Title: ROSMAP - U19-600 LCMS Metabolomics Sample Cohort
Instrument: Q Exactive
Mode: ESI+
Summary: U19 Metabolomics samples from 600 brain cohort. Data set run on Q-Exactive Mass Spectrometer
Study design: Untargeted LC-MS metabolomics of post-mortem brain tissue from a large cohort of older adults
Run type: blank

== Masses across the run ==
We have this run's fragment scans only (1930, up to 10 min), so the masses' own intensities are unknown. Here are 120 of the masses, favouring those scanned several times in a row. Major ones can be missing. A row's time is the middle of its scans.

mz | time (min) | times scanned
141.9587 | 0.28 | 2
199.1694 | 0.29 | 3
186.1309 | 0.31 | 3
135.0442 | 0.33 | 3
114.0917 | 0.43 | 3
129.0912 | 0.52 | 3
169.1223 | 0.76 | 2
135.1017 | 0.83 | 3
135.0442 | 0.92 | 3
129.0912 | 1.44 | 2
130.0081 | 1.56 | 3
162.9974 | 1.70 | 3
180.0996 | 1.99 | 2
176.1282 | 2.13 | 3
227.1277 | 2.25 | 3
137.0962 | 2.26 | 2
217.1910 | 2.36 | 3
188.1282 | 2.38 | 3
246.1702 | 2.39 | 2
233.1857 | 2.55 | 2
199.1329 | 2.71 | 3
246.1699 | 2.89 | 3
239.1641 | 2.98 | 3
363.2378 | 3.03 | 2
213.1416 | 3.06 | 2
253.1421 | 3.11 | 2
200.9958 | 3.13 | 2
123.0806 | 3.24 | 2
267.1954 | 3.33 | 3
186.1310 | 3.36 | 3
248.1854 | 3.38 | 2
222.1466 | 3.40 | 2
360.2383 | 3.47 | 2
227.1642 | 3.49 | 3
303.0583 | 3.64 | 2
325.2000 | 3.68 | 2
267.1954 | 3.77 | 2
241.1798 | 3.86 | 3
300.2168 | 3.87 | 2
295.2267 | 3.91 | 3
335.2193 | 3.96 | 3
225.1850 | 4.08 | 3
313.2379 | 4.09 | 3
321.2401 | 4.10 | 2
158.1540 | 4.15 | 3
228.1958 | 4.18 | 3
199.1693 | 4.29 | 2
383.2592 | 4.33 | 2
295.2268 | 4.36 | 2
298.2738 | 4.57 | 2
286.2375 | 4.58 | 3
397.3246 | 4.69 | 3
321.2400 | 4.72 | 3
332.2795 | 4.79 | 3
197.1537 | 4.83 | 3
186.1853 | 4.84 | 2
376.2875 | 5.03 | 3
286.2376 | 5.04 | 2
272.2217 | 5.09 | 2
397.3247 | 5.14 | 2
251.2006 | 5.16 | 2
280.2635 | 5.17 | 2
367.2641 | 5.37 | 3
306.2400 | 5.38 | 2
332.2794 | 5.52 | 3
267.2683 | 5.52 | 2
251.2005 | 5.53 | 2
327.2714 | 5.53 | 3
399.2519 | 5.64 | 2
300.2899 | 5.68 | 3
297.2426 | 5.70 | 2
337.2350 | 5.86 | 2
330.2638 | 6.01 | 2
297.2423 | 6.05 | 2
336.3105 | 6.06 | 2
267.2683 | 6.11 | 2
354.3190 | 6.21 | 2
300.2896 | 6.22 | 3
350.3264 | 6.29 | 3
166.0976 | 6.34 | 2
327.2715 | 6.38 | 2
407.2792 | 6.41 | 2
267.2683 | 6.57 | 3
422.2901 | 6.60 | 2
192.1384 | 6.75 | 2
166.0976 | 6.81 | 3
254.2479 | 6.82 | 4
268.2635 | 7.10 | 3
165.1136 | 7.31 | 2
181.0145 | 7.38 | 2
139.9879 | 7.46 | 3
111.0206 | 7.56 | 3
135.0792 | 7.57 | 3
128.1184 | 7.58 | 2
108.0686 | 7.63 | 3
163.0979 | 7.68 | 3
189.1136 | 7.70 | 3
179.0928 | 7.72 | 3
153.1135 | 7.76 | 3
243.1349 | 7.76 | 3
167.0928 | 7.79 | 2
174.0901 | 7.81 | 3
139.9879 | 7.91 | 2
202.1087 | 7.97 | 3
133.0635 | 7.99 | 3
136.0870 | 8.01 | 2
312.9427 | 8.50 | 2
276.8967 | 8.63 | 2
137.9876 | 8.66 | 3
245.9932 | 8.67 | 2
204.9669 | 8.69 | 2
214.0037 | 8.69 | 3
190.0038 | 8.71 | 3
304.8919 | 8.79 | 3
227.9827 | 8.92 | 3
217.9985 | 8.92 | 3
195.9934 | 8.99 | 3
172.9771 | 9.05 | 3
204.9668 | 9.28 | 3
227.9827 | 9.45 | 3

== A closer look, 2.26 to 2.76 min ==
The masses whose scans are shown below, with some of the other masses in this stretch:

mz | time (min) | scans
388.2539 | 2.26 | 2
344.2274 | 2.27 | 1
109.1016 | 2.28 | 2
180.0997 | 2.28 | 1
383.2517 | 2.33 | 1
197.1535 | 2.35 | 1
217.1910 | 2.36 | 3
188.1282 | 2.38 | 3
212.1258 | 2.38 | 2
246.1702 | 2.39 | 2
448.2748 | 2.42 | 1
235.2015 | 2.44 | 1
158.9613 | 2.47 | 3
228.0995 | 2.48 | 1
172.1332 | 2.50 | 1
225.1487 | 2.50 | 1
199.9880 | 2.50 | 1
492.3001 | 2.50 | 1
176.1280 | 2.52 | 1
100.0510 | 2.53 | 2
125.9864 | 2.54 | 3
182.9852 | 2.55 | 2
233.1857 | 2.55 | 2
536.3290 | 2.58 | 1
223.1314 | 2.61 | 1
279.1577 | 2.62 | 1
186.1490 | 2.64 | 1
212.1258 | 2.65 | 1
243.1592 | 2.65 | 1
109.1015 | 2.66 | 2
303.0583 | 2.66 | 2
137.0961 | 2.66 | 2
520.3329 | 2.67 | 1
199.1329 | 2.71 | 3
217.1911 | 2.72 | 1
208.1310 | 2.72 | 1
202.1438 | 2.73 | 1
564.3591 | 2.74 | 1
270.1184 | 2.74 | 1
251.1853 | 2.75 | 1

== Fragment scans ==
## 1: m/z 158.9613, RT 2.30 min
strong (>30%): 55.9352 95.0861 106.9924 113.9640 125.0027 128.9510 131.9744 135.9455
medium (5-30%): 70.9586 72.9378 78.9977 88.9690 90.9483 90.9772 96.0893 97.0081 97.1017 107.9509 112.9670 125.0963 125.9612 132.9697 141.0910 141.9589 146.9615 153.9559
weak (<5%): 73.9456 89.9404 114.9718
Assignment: Reads as salt cluster ion. (p = 0.80)

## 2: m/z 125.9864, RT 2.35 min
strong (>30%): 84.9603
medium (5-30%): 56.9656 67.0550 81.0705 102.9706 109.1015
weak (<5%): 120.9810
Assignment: Reads as calcium adduct ion (CaC3H4NO2+). (p = 0.79)

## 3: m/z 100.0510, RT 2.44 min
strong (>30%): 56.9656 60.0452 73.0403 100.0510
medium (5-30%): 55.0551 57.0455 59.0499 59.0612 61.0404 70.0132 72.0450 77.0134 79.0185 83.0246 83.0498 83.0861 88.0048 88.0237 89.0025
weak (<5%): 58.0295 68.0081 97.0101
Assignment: Likely formula C3H5N3O ([M+H]+, ion C3H6N3O+). (p = 0.93).
Peak assignments:
- m/z 57.0455 C2H5N2+ (HNCO lost)
- m/z 58.0295 C2H4NO+ (CH2N2 lost)
- m/z 60.0452 C2H6NO+ (CN2 lost)
- m/z 73.0403 C2H5N2O+ (HCN lost)
- m/z 83.0246 C3H3N2O+ (NH3 lost)
- m/z 100.0510 C3H6N3O+ (precursor)
Candidates for C3H5N3O [M+H]+, with the chance of each:
- cyanomethylurea, N#CCNC(N)=O 15%
- 5-amino-1H-imidazol-4-ol, Nc1[nH]cnc1O 7%
- N=C1OC(=N)C1N (in silico) 6%
- 4-amino-1,3-dihydroimidazol-2-one, Nc1c[nH]c(=O)[nH]1 5%
- 2,5-dihydro-1H-1,3,5-triazin-6-one, O=C1NC=NCN1 5%
- none of these 62%

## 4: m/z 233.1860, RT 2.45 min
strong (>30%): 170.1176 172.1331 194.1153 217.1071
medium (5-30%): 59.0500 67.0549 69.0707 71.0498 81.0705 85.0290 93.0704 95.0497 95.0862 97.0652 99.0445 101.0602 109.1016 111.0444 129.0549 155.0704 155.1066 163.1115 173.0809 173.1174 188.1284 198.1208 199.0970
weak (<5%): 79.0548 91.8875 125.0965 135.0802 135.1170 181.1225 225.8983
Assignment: Tentative composition C11H25N2O3+. This ion alone may not settle the call. Much of the strong signal is not assigned to this ion.

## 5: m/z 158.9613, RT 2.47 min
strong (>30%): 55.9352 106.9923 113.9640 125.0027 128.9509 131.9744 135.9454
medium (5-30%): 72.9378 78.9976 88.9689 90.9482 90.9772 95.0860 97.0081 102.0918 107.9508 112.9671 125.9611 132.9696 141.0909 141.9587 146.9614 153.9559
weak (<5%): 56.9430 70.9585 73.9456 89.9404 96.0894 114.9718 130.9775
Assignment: Reads as salt cluster ion. (p = 0.80)

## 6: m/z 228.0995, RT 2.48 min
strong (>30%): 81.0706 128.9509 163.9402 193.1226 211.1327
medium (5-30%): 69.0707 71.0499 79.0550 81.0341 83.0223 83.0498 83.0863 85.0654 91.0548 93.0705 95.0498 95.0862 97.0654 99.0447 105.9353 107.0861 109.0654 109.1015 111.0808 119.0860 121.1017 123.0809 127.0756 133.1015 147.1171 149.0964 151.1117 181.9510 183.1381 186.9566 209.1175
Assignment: Fragments with one fitting formula: 149.0964 C10H13O+, 147.1171 C11H15+, 133.1015 C10H13+, 127.0756 C7H11O2+, 123.0809 C8H11O+, 121.1017 C9H13+, 119.0860 C9H11+, 111.0808 C7H11O+, 109.1015 C8H13+, 109.0654 C7H9O+, 107.0861 C8H11+, 99.0447 C5H7O2+, 97.0654 C6H9O+, 95.0862 C7H11+, 95.0498 C6H7O+, 93.0705 C7H9+, 91.0548 C7H7+, 85.0654 C5H9O+, 83.0498 C5H7O+, 81.0706 C6H9+, 81.0341 C5H5O+, 79.0550 C6H7+. Formula: undetermined. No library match.

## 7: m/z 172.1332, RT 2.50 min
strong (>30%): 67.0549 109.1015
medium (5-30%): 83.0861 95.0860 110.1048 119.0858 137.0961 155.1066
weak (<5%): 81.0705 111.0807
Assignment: Composition C9H18NO2+; not identified further. (p = 1.00).
Peak assignments:
- m/z 67.0549 C5H7+
- m/z 81.0705 C6H9+ (C3H9NO2 lost)
- m/z 83.0861 C6H11+ (C3H7NO2 lost)
- m/z 95.0860 C7H11+ (C2H7NO2 lost)
- m/z 109.1015 C8H13+ (CH5NO2 lost)
- m/z 111.0807 C7H11O+ (C2H7NO lost)
- m/z 119.0858 C9H11+ (2 H2O + NH3 lost)
- m/z 137.0961 C9H13O+ (H2O + NH3 lost)
- m/z 155.1066 C9H15O2+ (NH3 lost)

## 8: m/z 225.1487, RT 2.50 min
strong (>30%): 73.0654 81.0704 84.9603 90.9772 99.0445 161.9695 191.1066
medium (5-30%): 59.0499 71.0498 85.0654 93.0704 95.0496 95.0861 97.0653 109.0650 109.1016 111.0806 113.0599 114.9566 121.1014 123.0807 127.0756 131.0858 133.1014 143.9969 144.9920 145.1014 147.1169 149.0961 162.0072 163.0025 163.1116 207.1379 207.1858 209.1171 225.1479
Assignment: Composition C13H21O3+; not identified further. (p = 0.99).
Peak assignments:
- m/z 59.0499 C3H7O+
- m/z 71.0498 C4H7O+
- m/z 73.0654 C4H9O+
- m/z 81.0704 C6H9+
- m/z 85.0654 C5H9O+
- m/z 93.0704 C7H9+
- m/z 95.0496 C6H7O+
- m/z 95.0861 C7H11+
- m/z 97.0653 C6H9O+
- m/z 99.0445 C5H7O2+
- m/z 109.0650 C7H9O+
- m/z 109.1016 C8H13+
- m/z 111.0806 C7H11O+
- m/z 113.0599 C6H9O2+
- m/z 121.1014 C9H13+
- m/z 123.0807 C8H11O+
- m/z 127.0756 C7H11O2+ (C6H10O lost)
- m/z 131.0858 C10H11+
- m/z 133.1014 C10H13+ (C3H8O3 lost)
- m/z 145.1014 C11H13+
- m/z 147.1169 C11H15+ (C2H6O3 lost)
- m/z 149.0961 C10H13O+ (C3H8O2 lost)
- m/z 163.1116 C11H15O+ (C2H6O2 lost)
- m/z 191.1066 C12H15O2+
- m/z 207.1379 C13H19O2+ (H2O lost)
- m/z 209.1171 C12H17O3+ (CH4 lost)
- m/z 225.1479 C13H21O3+ (precursor)

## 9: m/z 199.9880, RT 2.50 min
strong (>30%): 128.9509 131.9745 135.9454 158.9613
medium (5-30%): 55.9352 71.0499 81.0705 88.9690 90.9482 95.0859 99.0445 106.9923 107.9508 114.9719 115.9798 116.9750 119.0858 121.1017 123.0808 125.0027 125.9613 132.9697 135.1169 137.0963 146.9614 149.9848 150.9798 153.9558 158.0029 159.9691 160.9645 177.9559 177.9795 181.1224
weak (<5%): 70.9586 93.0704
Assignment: Reads as inorganic or metal-containing ion. (p = 0.80)

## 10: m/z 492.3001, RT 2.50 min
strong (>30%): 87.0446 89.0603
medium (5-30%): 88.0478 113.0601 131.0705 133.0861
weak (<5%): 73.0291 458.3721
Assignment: [M+NH4]+ of C20H42O12; a weak lead is OCCOCCOCCOCCOCCOOCCOCCOCCOCCOCCO or something close to it. (p = 0.52). Likely class: Organooxygen compounds.
Peak assignments:
- m/z 73.0291 C3H5O2+
- m/z 87.0446 C4H7O2+
- m/z 89.0603 C4H9O2+
- m/z 113.0601 C6H9O2+
- m/z 131.0705 C6H11O3+
- m/z 133.0861 C6H13O3+
Candidates for C20H42O12 [M+NH4]+, with the chance of each:
- OCCOCCOCCOCCOCCOOCCOCCOCCOCCOCCO 19%
- none of these 81%

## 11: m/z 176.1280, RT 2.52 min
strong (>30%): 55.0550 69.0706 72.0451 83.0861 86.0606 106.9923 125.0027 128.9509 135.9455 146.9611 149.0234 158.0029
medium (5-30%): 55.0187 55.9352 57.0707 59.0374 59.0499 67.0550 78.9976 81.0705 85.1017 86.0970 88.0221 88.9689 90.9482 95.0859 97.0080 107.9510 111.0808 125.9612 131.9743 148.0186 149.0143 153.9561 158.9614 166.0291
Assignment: Tentative composition C8H18NO3+. Much of the strong signal is not assigned to this ion.

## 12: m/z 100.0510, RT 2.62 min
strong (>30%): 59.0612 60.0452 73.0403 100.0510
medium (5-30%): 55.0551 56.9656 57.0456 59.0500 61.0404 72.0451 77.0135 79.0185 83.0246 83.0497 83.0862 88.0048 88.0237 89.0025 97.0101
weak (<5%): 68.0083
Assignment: Likely formula C3H5N3O ([M+H]+, ion C3H6N3O+). (p = 0.93).
Peak assignments:
- m/z 57.0456 C2H5N2+ (HNCO lost)
- m/z 60.0452 C2H6NO+ (CN2 lost)
- m/z 73.0403 C2H5N2O+ (HCN lost)
- m/z 83.0246 C3H3N2O+ (NH3 lost)
- m/z 100.0510 C3H6N3O+ (precursor)
Candidates for C3H5N3O [M+H]+, with the chance of each:
- cyanomethylurea, N#CCNC(N)=O 15%
- 5-amino-1H-imidazol-4-ol, Nc1[nH]cnc1O 7%
- N=C1OC(=N)C1N (in silico) 6%
- 4-amino-1,3-dihydroimidazol-2-one, Nc1c[nH]c(=O)[nH]1 5%
- 2,5-dihydro-1H-1,3,5-triazin-6-one, O=C1NC=NCN1 5%
- none of these 62%

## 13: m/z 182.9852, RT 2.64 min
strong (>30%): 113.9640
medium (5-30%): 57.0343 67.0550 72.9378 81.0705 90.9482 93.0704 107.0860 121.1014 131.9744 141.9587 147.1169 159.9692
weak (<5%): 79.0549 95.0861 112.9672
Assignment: Reads as inorganic or metal-containing ion. (p = 0.80)

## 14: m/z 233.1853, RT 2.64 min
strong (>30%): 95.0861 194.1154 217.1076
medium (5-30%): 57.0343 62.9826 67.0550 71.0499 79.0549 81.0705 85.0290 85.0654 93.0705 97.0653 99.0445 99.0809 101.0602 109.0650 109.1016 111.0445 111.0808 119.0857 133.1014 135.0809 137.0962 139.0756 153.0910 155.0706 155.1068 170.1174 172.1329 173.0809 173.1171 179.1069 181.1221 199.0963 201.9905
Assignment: Fragments with one fitting formula: 101.0602 C5H9O2+, 99.0809 C6H11O+, 85.0654 C5H9O+, 71.0499 C4H7O+. Formula: undetermined. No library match.

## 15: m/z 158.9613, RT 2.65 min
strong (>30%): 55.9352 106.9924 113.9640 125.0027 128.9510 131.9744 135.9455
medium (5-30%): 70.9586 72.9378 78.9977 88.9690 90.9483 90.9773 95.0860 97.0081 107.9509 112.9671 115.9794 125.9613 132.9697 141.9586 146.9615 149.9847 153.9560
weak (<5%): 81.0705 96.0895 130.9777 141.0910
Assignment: Reads as salt cluster ion. (p = 0.80)

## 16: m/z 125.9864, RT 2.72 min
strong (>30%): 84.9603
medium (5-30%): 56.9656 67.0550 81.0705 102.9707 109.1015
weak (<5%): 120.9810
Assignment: Reads as calcium adduct ion (CaC3H4NO2+). (p = 0.79)

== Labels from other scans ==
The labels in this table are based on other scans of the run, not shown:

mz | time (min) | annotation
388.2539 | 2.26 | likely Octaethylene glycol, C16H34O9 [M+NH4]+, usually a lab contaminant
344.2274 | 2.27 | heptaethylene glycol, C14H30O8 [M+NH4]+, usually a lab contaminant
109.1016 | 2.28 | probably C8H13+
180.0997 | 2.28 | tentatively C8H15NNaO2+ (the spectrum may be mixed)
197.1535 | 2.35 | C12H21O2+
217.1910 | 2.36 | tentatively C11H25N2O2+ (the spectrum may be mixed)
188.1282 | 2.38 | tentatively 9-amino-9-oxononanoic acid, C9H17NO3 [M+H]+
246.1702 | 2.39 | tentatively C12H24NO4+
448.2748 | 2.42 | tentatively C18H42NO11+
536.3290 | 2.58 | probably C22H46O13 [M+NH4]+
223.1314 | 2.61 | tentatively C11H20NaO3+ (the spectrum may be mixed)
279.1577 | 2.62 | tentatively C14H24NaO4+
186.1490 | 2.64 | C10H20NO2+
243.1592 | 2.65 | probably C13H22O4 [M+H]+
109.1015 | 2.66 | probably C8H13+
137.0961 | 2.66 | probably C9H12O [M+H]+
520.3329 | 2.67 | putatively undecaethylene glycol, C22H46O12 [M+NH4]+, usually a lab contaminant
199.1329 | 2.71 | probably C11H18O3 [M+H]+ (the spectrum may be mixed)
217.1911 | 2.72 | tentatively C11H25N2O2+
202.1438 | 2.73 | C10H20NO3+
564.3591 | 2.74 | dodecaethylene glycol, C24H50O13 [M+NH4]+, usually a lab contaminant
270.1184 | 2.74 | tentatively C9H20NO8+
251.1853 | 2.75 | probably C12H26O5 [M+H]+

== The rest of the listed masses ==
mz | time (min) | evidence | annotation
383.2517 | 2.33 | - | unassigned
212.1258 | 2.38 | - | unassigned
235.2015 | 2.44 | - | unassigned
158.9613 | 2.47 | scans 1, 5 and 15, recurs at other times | probably a salt cluster ion (perhaps background, or a peak's tail)
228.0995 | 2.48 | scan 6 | unassigned
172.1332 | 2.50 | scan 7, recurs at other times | C9H18NO2+ (perhaps background, or a peak's tail)
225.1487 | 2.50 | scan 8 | C13H21O3+
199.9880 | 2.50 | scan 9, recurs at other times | probably an inorganic or metal-containing ion (perhaps background, or a peak's tail)
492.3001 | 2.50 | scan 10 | tentatively OCCOCCOCCOCCOCCOOCCOCCOCCOCCOCCO or an isomer, C20H42O12 [M+NH4]+, usually a lab contaminant
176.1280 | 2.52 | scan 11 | tentatively C8H18NO3+ (the spectrum may be mixed)
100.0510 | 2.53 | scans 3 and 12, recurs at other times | probably C3H5N3O [M+H]+ (perhaps background, or a peak's tail)
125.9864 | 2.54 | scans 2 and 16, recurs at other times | probably a calcium adduct ion (perhaps background, or a peak's tail)
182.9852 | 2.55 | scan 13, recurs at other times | probably an inorganic or metal-containing ion (perhaps background, or a peak's tail)
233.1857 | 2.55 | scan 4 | tentatively C11H25N2O3+ (the spectrum may be mixed)
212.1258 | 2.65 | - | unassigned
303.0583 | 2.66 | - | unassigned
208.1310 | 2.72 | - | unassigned